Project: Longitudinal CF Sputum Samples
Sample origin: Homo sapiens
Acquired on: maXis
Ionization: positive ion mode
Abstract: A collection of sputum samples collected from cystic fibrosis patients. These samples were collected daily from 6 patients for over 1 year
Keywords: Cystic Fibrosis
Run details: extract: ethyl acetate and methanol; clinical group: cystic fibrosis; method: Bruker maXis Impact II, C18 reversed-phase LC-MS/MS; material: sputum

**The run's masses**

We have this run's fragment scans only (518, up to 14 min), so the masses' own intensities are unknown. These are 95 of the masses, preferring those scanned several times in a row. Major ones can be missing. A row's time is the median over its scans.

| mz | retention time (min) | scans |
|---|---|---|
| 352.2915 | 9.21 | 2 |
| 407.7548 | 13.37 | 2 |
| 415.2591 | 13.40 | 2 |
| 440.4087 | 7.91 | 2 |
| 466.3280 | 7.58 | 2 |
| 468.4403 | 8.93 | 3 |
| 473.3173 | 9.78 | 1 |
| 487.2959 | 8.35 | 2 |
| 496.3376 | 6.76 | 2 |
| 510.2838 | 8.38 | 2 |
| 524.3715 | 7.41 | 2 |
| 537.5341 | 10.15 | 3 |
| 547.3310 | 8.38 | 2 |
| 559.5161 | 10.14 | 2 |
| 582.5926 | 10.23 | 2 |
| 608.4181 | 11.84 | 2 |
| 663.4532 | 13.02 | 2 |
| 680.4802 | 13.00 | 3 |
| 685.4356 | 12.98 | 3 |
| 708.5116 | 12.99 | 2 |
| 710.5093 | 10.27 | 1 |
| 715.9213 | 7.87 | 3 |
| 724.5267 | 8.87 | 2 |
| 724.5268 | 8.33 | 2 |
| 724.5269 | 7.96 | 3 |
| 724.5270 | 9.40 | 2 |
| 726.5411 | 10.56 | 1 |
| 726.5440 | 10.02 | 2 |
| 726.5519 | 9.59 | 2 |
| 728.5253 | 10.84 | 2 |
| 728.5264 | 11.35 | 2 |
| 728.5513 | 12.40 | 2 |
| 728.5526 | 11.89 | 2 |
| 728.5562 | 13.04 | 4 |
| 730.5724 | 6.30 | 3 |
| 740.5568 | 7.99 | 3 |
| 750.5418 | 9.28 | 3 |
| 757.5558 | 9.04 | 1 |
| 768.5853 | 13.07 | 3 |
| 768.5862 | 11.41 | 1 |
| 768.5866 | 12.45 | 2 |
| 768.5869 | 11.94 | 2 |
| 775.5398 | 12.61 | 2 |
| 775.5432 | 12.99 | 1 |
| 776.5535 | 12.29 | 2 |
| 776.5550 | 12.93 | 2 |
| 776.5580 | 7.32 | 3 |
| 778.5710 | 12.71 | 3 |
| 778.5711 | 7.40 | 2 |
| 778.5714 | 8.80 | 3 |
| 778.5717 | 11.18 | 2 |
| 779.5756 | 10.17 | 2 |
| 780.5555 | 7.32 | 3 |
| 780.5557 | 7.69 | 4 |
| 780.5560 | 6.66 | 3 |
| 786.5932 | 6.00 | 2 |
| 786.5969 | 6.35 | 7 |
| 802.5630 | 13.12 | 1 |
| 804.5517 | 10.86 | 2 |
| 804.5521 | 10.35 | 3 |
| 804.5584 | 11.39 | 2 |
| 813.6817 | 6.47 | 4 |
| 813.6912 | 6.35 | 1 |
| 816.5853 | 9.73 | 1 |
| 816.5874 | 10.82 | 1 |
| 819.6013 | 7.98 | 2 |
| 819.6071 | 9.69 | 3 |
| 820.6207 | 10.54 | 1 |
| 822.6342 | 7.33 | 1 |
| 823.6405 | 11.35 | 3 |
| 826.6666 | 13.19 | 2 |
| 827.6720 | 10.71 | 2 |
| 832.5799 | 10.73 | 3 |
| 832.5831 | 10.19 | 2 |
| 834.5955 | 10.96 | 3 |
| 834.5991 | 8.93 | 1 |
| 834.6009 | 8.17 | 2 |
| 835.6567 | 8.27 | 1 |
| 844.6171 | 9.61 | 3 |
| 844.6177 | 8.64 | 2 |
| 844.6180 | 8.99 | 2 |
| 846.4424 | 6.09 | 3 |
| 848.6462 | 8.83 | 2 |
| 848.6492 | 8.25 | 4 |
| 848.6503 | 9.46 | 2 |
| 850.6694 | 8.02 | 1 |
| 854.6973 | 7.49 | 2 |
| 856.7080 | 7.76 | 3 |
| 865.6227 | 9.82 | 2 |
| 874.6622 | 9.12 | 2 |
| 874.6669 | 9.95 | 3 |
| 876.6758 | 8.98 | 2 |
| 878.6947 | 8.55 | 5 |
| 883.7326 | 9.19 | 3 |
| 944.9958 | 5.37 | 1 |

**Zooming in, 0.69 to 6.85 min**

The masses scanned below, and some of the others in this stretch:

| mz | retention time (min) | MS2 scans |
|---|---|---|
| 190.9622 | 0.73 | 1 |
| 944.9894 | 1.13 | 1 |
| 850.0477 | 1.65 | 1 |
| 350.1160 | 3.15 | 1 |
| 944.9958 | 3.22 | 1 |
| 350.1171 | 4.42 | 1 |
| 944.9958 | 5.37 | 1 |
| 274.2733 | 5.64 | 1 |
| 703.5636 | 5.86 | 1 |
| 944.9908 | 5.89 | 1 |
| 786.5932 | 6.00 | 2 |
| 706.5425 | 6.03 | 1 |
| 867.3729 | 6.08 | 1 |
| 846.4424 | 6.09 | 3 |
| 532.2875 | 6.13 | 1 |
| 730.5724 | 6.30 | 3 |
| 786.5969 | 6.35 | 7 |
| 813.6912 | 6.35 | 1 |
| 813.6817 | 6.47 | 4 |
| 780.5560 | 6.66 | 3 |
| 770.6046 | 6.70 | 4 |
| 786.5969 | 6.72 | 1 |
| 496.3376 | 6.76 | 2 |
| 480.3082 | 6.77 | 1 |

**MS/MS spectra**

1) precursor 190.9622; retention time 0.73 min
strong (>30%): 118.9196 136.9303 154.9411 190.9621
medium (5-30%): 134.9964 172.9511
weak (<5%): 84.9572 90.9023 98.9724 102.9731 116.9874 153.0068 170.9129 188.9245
Reads as inorganic or metal-containing ion.

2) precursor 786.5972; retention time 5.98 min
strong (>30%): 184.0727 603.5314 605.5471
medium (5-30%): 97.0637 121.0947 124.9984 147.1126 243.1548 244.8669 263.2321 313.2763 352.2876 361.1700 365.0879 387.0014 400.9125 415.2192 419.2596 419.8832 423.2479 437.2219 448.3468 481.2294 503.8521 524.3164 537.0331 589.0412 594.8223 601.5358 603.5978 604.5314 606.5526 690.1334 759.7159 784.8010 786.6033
Lipid: PC 36:2 (C44H84NO8P, [M+H]+).
Peak assignments:
- 786.6033 C44H85NO8P+ precursor
- 605.5471 C39H73O4+
- 604.5314 C38H70NO4+
- 603.5314 C39H71O4+
- 124.9984 C2H6O4P+
- 97.0637 C6H9O+

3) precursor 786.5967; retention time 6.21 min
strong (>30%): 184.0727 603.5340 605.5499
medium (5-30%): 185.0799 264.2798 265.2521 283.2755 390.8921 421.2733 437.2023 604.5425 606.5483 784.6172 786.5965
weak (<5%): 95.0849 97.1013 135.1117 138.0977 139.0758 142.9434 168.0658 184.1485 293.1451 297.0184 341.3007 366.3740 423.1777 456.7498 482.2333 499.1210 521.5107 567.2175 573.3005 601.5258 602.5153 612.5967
Fragments are those of a phosphatidylcholine. Mass fits PC 36:2, C44H84NO8P, as [M+H]+.
Peak assignments:
- 786.5965 C44H85NO8P+ precursor
- 605.5499 C39H73O4+
- 603.5340 C39H71O4+
- 366.3740 C24H48NO+
- 265.2521 C18H33O+
- 185.0799 C9H13O4+
- 139.0758 C8H11O2+
- 95.0849 C7H11+

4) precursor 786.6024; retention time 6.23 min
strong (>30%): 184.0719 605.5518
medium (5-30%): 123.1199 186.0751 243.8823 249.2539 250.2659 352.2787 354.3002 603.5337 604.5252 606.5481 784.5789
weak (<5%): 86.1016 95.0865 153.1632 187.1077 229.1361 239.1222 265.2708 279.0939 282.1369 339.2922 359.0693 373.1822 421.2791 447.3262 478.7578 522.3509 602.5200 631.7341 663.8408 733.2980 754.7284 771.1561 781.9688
Level 3: PC 36:2 | C44H84NO8P | [M+H]+.
Peak assignments:
- 605.5518 C39H73O4+
- 603.5337 C39H71O4+
- 602.5200 C35H73NO4P+
- 522.3509 C26H53NO7P+
- 447.3262 C24H48O5P+
- 354.3002 C21H40NO3+
- 153.1632 C11H21+
- 95.0865 C7H11+

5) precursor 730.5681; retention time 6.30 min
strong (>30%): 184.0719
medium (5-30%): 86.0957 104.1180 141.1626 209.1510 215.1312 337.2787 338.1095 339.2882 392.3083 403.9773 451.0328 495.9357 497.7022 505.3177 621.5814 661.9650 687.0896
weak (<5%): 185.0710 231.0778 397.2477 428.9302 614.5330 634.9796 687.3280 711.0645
Ion formula probably C41H81NO7P+. This scan alone may not settle the call.
Peak assignments:
- 621.5814 C40H77O4+
- 397.2477 C22H38O4P+
- 339.2882 C21H39O3+
- 141.1626 C10H21+
- 86.0957 C5H12N+

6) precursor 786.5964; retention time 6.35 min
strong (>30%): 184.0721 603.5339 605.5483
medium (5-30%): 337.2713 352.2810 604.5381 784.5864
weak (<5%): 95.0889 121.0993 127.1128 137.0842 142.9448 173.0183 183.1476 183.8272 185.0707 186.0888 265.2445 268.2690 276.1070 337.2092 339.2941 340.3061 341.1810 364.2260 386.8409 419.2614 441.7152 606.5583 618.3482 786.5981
Lipid: PC 36:2 (C44H84NO8P, [M+H]+).
Peak assignments:
- 786.5981 C44H85NO8P+ precursor
- 605.5483 C39H73O4+
- 603.5339 C39H71O4+
- 352.2810 C21H38NO3+
- 337.2713 C21H37O3+

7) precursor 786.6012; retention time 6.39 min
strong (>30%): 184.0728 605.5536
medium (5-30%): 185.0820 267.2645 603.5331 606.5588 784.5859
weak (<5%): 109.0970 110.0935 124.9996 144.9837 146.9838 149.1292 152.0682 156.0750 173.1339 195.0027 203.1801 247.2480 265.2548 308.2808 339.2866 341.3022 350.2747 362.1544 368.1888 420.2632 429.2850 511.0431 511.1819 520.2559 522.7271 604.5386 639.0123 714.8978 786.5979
Composition C44H85NO8P+; not identified further. Likely class: Glycerophospholipids.
Peak assignments:
- 786.5979 C44H85NO8P+ precursor
- 605.5536 C39H73O4+
- 603.5331 C39H71O4+
- 341.3022 C21H41O3+
- 185.0820 C9H13O4+

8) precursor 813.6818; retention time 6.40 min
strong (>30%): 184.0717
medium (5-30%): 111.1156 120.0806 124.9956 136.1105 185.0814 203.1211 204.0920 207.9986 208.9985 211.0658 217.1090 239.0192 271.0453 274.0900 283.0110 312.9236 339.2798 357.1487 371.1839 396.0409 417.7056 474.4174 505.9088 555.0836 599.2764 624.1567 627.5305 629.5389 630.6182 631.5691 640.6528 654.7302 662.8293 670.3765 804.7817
Lipid: SM 42:2;O2 (C47H93N2O6P, [M+H]+).
Peak assignments:
- 630.6182 C42H80NO2+
- 208.9985 C9H6O4P+
- 207.9986 C5H7NO6P+
- 136.1105 C9H14N+
- 120.0806 C8H10N+
- 111.1156 C8H15+

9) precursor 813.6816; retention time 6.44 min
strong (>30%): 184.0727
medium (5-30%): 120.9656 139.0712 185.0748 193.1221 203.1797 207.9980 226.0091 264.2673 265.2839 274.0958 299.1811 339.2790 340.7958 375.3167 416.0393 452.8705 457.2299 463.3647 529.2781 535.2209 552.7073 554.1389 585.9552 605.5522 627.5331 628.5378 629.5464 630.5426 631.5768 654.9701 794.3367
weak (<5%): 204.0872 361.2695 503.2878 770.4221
SM 42:2;O2, C47H93N2O6P, [M+H]+; sphingomyelin by its class-specific fragments.
Peak assignments:
- 628.5378 C37H75NO4P+
- 463.3647 C24H52N2O4P+
- 299.1811 C23H23+
- 264.2673 C18H34N+
- 203.1797 C15H23+
- 193.1221 C12H17O2+

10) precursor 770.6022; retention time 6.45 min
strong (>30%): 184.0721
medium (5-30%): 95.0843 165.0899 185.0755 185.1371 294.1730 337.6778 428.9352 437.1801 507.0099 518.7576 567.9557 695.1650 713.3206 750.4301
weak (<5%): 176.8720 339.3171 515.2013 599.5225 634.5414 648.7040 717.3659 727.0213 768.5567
Lipid: PC O-36:3 (C44H84NO7P, [M+H]+).
Peak assignments:
- 165.0899 C10H13O2+
- 95.0843 C7H11+

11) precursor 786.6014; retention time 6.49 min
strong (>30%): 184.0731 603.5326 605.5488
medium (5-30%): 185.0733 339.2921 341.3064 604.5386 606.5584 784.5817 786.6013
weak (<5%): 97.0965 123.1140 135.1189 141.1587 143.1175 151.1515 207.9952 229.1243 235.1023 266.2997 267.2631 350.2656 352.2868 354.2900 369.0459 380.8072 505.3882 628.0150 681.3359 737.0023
Fragments are those of a phosphatidylcholine. Mass fits PC 36:2, C44H84NO8P, as [M+H]+. Sum composition; the individual chains are not resolved.
Peak assignments:
- 786.6013 C44H85NO8P+ precursor
- 605.5488 C39H73O4+
- 603.5326 C39H71O4+

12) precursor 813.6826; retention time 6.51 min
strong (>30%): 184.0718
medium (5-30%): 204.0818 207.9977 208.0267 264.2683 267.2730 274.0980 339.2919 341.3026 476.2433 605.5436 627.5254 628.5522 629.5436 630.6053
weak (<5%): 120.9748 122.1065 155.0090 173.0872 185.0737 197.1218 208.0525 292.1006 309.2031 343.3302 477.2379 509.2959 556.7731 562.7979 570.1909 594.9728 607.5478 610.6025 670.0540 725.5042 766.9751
Level 3: SM 42:2;O2 | C47H93N2O6P | [M+H]+.
Peak assignments:
- 607.5478 C34H76N2O4P+
- 343.3302 C20H43N2O2+
- 341.3026 C21H41O3+
- 264.2683 C18H34N+
- 204.0818 C15H10N+

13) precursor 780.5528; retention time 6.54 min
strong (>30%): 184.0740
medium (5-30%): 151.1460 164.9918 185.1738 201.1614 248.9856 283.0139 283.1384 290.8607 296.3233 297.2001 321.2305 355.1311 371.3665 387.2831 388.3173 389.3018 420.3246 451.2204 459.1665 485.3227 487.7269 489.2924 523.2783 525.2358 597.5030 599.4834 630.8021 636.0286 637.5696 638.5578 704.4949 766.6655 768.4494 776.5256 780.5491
Level 3: PC 36:5 | C44H78NO8P | [M+H]+.
Peak assignments:
- 780.5491 C44H79NO8P+ precursor
- 704.4949 C41H71NO6P+
- 523.2783 C28H44O7P+
- 489.2924 C25H46O7P+
- 451.2204 C24H36O6P+
- 389.3018 C25H41O3+
- 371.3665 C27H47+
- 283.0139 C15H8O4P+
- 201.1614 C15H21+

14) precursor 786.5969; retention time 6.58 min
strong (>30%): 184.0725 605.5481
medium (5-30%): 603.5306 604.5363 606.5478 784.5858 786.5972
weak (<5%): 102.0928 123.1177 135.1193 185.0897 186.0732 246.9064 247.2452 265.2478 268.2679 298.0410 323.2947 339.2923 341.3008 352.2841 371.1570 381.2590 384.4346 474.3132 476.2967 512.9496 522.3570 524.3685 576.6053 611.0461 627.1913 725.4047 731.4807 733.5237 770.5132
Lipid: PC 36:2 (C44H84NO8P, [M+H]+). Sum composition; the individual chains are not resolved.
Peak assignments:
- 786.5972 C44H85NO8P+ precursor
- 605.5481 C39H73O4+
- 603.5306 C39H71O4+
- 352.2841 C21H38NO3+

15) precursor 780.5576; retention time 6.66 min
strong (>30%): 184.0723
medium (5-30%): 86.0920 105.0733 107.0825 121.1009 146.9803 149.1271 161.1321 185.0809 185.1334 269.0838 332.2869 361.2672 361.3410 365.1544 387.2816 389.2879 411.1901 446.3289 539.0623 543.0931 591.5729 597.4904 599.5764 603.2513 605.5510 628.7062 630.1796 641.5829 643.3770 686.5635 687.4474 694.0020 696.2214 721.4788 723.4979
Tentatively the lipid PC 36:4;O (C44H80NO9P, [M+H-H2O]+).
Peak assignments:
- 723.4979 C41H72O8P+
- 721.4788 C41H70O8P+
- 641.5829 C43H77O3+
- 605.5510 C39H73O4+
- 599.5764 C41H75O2+
- 597.4904 C39H65O4+
- 591.5729 C39H75O3+
- 411.1901 C21H32O6P+
- 185.1334 C14H17+
- 185.0809 C9H13O4+
- 161.1321 C12H17+
- 121.1009 C9H13+

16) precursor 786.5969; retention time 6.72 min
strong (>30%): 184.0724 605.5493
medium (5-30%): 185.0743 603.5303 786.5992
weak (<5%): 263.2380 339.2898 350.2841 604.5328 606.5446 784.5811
PC 36:2, C44H84NO8P, [M+H]+; phosphatidylcholine by its class-specific fragments.
Peak assignments:
- 786.5992 C44H85NO8P+ precursor
- 606.5446 C38H72NO4+
- 605.5493 C39H73O4+

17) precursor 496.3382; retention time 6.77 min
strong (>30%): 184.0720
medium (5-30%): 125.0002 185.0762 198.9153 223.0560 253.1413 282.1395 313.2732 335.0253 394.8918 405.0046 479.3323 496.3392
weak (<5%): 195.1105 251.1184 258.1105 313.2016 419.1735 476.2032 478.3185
Composition C24H51NO7P+; not identified further. Likely class: Glycerophospholipids.
Peak assignments:
- 496.3392 C24H51NO7P+ precursor
- 313.2732 C19H37O3+
- 253.1413 C14H21O4+
- 125.0002 C2H6O4P+

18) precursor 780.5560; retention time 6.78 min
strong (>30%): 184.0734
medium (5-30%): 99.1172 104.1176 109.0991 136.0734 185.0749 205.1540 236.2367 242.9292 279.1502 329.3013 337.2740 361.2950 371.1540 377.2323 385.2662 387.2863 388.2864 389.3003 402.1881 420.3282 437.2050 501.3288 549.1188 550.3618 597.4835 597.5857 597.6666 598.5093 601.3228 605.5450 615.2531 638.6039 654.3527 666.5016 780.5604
Fragments are those of a phosphatidylcholine. Mass fits PC 36:5, C44H78NO8P, as [M+H]+.
Peak assignments:
- 780.5604 C44H79NO8P+ precursor
- 550.3618 C31H53NO5P+
- 437.2050 C23H34O6P+
- 388.2864 C24H38NO3+
- 387.2863 C25H39O3+
- 377.2323 C22H33O5+
- 361.2950 C20H41O5+
- 337.2740 C21H37O3+
- 329.3013 C20H41O3+
- 236.2367 C16H30N+
- 99.1172 C7H15+

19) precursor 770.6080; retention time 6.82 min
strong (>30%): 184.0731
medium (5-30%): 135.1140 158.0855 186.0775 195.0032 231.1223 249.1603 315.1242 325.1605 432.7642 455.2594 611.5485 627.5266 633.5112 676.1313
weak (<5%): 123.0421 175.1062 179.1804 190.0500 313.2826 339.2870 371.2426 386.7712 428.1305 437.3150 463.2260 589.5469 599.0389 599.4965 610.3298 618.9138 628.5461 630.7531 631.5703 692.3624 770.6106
[M+H]+ of PC O-36:3, C44H84NO7P (rule-based lipid annotation).
Peak assignments:
- 770.6106 C44H85NO7P+ precursor
- 611.5485 C38H76O3P+
- 437.3150 C26H46O3P+
- 339.2870 C21H39O3+
- 249.1603 C12H26O3P+
- 195.0032 C5H8O6P+
- 190.0500 C10H8NO3+
- 179.1804 C13H23+

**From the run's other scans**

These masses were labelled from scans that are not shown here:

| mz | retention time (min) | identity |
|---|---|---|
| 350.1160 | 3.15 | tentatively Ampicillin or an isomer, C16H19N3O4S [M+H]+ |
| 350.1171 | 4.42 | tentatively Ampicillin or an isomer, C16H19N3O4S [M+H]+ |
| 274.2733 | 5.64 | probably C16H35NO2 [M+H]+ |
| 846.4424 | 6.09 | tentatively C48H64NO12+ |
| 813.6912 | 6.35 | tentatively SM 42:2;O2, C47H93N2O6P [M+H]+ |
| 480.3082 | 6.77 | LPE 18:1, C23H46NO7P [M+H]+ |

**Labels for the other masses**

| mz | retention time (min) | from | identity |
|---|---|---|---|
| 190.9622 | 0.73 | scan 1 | probably an inorganic or metal-containing ion |
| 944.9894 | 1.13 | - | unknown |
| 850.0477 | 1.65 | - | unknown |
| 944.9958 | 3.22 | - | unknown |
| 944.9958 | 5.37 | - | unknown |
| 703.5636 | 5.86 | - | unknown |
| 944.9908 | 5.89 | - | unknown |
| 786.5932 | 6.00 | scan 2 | PC 36:2, C44H84NO8P [M+H]+ |
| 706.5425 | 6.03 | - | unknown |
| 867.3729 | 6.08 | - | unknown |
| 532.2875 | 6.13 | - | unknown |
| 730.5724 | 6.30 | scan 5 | tentatively C41H81NO7P+ |
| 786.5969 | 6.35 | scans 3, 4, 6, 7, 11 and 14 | PC 36:2, C44H84NO8P [M+H]+ |
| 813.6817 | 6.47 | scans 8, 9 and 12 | SM 42:2;O2, C47H93N2O6P [M+H]+ |
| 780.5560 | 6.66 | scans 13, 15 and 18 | PC 36:5, C44H78NO8P [M+H]+ |
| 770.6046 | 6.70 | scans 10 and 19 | PC O-36:3, C44H84NO7P [M+H]+ |
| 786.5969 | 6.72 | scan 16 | PC 36:2, C44H84NO8P [M+H]+ |
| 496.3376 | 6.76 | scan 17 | C24H51NO7P+ |